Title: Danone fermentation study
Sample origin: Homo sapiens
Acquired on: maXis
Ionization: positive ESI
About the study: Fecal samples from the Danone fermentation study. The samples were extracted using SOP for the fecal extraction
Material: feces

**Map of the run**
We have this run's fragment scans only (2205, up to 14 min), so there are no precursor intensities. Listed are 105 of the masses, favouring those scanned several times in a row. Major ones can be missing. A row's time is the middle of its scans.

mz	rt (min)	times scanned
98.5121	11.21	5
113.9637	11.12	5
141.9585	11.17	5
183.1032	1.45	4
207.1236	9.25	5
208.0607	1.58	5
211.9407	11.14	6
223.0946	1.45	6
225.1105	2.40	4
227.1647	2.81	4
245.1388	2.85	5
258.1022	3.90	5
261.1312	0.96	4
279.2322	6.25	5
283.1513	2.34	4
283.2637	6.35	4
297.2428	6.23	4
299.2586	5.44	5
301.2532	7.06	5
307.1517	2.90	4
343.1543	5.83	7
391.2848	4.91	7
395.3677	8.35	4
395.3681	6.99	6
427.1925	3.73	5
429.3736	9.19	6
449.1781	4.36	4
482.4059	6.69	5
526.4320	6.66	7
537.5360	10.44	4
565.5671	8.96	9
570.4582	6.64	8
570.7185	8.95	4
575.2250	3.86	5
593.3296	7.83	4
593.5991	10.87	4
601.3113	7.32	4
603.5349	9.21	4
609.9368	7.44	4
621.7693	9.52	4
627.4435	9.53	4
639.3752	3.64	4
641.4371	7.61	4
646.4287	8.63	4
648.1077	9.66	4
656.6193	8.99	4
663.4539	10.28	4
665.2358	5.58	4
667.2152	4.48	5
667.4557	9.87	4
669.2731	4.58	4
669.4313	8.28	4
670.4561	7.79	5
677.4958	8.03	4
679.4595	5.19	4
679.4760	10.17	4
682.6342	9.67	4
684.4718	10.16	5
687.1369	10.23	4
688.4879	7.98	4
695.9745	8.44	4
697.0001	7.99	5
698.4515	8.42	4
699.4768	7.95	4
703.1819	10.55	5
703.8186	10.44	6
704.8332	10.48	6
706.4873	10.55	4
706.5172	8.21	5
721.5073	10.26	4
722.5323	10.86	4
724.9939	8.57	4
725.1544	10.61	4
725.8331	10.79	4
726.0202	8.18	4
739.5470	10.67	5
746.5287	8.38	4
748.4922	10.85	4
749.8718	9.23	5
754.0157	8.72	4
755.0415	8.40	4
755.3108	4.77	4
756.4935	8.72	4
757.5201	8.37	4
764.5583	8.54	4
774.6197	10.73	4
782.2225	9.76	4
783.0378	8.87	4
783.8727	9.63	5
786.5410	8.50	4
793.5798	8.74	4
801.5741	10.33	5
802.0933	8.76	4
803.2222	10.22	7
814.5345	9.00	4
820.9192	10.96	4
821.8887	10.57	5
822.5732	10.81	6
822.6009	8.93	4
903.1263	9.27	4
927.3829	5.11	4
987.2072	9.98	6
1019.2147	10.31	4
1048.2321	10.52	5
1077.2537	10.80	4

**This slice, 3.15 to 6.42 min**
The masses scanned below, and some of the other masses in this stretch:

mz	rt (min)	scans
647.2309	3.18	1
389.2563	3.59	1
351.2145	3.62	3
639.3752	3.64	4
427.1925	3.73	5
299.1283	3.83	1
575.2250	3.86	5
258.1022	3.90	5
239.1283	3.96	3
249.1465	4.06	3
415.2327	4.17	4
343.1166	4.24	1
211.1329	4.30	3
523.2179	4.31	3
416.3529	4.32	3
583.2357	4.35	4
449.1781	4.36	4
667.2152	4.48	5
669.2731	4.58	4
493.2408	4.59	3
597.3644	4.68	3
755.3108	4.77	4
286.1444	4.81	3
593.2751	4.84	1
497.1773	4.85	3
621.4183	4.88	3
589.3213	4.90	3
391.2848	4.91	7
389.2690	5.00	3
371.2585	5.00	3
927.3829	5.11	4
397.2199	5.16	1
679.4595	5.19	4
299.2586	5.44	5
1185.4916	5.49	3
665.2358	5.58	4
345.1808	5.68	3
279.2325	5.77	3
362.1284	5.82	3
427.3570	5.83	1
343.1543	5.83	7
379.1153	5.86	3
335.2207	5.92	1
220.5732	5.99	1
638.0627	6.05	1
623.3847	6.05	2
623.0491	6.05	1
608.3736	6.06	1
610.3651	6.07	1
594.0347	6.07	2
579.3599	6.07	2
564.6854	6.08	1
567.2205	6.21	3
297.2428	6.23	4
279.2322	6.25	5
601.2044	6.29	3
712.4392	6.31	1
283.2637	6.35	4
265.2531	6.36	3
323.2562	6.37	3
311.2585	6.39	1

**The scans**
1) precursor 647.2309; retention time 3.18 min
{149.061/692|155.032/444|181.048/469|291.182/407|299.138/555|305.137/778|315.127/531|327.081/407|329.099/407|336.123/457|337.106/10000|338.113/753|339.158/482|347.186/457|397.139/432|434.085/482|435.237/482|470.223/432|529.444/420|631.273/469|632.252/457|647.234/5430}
Best ion formula, uncertain: C30H40NaO14+. A better scan would help confirm this. Confidence 0.82.
Peak assignments: 155.032 C5H8NaO4+; 181.048 C7H10NaO4+; 291.182 C14H27O6+; 305.137 C15H22NaO5+; 329.099 C16H18NaO6+; 337.106 C18H18NaO5+; 339.158 C19H24NaO4+; 347.186 C20H27O5+; 647.234 C30H40NaO14+ (precursor)

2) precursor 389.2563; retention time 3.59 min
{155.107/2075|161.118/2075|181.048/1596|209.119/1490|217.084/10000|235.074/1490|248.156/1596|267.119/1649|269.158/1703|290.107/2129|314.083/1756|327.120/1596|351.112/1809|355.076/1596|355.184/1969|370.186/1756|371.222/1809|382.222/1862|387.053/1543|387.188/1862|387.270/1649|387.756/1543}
Small ions: 161.118 C8H17O3+, 155.107 C9H15O2+. No formula scored well. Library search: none.

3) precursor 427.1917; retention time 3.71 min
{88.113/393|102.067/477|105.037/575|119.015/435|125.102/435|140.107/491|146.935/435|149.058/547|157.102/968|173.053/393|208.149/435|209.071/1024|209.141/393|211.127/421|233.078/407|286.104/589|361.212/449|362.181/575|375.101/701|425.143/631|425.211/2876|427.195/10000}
Small ions: 140.107 C8H14NO+, 88.113 C5H14N+. No formula scored well. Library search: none.

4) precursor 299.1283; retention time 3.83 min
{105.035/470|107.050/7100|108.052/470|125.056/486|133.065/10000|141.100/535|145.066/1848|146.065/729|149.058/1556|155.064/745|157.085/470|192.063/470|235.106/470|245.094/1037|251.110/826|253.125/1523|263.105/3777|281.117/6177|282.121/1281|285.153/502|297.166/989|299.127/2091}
[M+H]+ of C18H18O4; best candidate, uncertain: Enterolactone, O=C1OCC(Cc2cccc(O)c2)C1Cc1cccc(O)c1. A better scan would help confirm this. Confidence 0.52.
Possible structures for C18H18O4 [M+H]+ (probability): Enterolactone, O=C1OCC(Cc2cccc(O)c2)C1Cc1cccc(O)c1 52%; 3,4-bis[(4-hydroxyphenyl)methyl]oxolan-2-one, O=C1OCC(Cc2ccc(O)cc2)C1Cc1ccc(O)cc1 6%; none of these 42%
Peak assignments: 105.035 C7H5O+; 107.050 C7H7O+; 133.065 C9H9O+; 281.117 C18H17O3+; 299.127 C18H19O4+ (precursor)

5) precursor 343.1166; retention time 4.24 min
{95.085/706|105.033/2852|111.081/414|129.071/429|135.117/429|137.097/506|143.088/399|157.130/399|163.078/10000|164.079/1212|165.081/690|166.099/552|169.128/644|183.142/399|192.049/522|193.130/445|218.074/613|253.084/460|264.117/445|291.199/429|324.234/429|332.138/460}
The ion is C19H19O6+. A better scan would help confirm this. Much of the strong signal is not assigned to this ion.

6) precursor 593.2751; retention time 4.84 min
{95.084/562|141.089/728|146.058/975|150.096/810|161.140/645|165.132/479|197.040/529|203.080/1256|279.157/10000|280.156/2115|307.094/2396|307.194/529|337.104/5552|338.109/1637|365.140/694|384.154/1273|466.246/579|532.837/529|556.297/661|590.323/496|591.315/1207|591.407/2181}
Best ion formula, uncertain: C32H42NaO9+. A better scan would help confirm this. Confidence 0.72.
Peak assignments: 141.089 C6H14NaO2+; 279.157 C14H24NaO4+; 307.094 C17H16NaO4+; 337.104 C18H18NaO5+; 365.140 C22H21O5+; 384.154 C20H25NaO6+•

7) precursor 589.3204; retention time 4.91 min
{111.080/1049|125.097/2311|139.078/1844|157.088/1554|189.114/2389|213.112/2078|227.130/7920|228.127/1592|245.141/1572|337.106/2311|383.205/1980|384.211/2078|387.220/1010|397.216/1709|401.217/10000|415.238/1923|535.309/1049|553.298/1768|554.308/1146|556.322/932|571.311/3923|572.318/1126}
The ion is C29H49O12+. A better scan would help confirm this.

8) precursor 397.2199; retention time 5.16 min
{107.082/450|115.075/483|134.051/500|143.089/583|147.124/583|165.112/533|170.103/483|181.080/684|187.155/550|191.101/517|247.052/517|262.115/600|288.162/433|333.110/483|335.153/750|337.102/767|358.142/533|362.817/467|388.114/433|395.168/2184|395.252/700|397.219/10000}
Small ions: 147.124 C5H15N4O+, 115.075 C6H11O2+. No formula scored well. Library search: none.

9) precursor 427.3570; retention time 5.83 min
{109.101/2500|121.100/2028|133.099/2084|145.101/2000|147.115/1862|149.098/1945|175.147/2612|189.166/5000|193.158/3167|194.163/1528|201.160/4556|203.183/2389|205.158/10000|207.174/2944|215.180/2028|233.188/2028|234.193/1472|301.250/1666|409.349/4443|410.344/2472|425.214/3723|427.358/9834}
The ion is C29H47O2+. A better scan would help confirm this.

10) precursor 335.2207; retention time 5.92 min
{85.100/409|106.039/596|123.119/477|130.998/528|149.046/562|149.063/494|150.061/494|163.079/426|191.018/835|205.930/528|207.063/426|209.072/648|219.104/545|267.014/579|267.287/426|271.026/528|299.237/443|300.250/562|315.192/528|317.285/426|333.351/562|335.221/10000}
Best ion formula, uncertain: C18H32NaO4+. A better scan would help confirm this.

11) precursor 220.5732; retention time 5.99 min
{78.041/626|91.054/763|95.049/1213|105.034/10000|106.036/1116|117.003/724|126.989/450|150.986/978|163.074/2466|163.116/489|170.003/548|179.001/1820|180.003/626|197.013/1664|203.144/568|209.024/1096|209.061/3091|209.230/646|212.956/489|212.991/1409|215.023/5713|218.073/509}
No formula scored well. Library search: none.

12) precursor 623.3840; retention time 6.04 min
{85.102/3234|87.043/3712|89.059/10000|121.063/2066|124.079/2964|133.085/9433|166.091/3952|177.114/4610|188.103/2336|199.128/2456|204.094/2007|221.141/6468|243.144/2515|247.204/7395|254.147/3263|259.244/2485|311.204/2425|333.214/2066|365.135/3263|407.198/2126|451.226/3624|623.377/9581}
Small ions: 89.059 C4H9O2+, 87.043 C4H7O2+, 85.102 C6H13+. Possible markers: 89.059 (polyethylene glycol unit). No formula scored well. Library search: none.

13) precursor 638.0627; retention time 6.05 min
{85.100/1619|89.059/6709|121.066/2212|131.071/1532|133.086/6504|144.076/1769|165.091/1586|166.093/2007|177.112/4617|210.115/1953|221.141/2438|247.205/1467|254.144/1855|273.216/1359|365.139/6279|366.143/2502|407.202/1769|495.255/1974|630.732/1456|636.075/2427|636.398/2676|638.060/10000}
Small ions: 144.076 C5H10N3O2+, 131.071 C6H11O3+, 121.066 C8H9O+. No formula scored well. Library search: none.

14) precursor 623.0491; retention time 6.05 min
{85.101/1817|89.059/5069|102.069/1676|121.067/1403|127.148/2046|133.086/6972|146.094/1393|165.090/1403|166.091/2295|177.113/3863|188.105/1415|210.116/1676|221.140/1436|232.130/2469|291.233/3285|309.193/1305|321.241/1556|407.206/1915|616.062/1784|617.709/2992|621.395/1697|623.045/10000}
Small ions: 133.086 C6H13O3+, 127.148 C9H19+, 89.059 C4H9O2+, 85.101 C6H13+. Possible markers: 133.086 (polyethylene glycol unit), 89.059 (polyethylene glycol unit). No formula scored well. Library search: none.

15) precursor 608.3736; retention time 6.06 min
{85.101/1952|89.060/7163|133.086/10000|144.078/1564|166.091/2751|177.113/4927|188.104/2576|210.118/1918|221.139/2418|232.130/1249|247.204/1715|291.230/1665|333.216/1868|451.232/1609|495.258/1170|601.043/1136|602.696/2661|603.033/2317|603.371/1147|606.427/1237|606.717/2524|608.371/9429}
Small ions: 89.060 C4H9O2+, 85.101 C6H13+. Possible markers: 89.060 (polyethylene glycol unit). No formula scored well. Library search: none.

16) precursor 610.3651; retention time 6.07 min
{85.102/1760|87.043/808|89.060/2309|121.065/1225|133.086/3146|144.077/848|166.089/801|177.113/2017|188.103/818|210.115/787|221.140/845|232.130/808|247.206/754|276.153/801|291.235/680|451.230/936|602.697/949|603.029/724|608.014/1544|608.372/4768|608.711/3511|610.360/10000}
Small ions: 144.077 C5H10N3O2+, 133.086 C6H13O3+, 121.065 C8H9O+, 89.060 C4H9O2+, 87.043 C4H7O2+. Possible markers: 133.086 (polyethylene glycol unit), 89.060 (polyethylene glycol unit). No formula scored well. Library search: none.

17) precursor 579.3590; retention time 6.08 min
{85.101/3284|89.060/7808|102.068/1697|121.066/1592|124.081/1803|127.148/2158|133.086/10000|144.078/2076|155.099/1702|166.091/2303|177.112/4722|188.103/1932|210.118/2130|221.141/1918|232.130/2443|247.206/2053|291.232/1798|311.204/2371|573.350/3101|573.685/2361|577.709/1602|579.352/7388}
Small ions: 127.148 C9H19+, 89.060 C4H9O2+, 85.101 C6H13+. Possible markers: 89.060 (polyethylene glycol unit). No formula scored well. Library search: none.

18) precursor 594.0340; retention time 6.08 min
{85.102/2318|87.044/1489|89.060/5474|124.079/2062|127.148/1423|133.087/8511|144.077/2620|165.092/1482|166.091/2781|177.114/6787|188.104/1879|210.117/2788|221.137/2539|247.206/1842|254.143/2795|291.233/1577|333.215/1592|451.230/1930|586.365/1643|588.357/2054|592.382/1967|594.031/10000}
Small ions: 127.148 C9H19+, 89.060 C4H9O2+, 87.044 C4H7O2+, 85.102 C6H13+. Possible markers: 89.060 (polyethylene glycol unit). No formula scored well. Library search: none.

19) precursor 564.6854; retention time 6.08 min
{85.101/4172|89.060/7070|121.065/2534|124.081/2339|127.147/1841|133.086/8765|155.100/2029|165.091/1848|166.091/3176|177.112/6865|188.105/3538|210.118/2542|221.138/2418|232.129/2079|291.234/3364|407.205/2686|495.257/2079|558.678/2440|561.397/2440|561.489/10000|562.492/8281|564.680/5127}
Small ions: 133.086 C6H13O3+, 121.065 C8H9O+, 89.060 C4H9O2+, 85.101 C6H13+. Possible markers: 133.086 (polyethylene glycol unit), 89.060 (polyethylene glycol unit). No formula scored well. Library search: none.

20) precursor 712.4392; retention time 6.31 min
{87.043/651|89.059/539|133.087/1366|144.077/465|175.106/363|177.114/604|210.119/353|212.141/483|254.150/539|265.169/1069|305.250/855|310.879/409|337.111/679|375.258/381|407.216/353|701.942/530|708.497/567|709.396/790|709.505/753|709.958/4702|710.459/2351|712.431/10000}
Small ions: 144.077 C5H10N3O2+, 133.087 C6H13O3+, 89.059 C4H9O2+. Possible markers: 133.087 (polyethylene glycol unit). No formula scored well. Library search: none.

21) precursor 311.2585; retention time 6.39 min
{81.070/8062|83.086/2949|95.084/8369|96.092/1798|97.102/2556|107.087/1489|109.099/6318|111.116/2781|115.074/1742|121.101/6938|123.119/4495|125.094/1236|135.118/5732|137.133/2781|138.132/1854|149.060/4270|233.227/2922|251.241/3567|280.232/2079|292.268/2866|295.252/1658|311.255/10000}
Small ions: 137.133 C10H17+, 135.118 C10H15+, 121.101 C9H13+, 97.102 C7H13+, 83.086 C6H11+, 81.070 C6H9+. No formula scored well. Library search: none.

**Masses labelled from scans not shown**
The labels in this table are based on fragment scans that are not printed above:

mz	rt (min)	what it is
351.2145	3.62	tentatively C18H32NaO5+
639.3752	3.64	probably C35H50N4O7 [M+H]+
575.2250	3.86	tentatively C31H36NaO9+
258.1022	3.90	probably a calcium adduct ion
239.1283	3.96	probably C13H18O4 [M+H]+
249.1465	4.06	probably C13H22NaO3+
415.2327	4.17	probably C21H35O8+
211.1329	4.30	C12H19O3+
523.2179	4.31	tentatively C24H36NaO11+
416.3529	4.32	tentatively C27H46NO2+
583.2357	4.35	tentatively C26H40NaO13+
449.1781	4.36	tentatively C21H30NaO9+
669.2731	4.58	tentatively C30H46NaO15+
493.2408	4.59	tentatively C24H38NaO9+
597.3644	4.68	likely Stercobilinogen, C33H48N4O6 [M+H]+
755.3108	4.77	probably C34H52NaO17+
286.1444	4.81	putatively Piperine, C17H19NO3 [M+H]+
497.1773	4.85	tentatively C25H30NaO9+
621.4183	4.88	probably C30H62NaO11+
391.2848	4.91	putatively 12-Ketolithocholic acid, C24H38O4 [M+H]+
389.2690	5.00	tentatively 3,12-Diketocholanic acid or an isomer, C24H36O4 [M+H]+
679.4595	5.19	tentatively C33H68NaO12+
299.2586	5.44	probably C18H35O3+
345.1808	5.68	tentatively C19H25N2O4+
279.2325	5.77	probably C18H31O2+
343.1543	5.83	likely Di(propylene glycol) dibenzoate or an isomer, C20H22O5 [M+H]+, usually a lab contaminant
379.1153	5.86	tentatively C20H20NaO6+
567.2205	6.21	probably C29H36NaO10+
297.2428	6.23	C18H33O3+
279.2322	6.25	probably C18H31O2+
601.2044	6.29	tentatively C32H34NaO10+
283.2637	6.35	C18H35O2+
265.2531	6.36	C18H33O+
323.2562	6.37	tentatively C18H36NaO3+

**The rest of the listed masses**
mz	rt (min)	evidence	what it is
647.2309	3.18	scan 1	tentatively C30H40NaO14+
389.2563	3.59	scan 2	not assigned
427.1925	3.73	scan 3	not assigned
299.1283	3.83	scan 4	tentatively Enterolactone, C18H18O4 [M+H]+
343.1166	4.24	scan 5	probably C19H19O6+ (the spectrum may be mixed)
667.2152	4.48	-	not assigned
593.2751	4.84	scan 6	tentatively C32H42NaO9+
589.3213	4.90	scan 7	probably C29H49O12+
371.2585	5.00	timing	probably [M+H-H2O]+ of the molecule that gives 389.2690 (tentatively 3,12-Diketocholanic acid or an isomer)
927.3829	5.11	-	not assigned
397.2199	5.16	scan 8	not assigned
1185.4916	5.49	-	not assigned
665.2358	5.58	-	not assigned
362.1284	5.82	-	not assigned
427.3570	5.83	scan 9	probably C29H47O2+
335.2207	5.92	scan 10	tentatively C18H32NaO4+
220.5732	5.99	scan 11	not assigned
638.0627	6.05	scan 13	not assigned
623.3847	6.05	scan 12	not assigned
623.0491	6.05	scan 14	not assigned
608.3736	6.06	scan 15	not assigned
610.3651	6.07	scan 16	not assigned
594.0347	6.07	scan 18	not assigned
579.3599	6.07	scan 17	not assigned
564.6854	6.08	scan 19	not assigned
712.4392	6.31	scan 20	not assigned
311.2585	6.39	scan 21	not assigned

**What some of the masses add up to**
- At 5.00 min, 2 masses probably come from one molecule, tentatively 3,12-Diketocholanic acid or an isomer (C24H36O4): 389.2690 [M+H]+ and 371.2585 [M+H-H2O]+.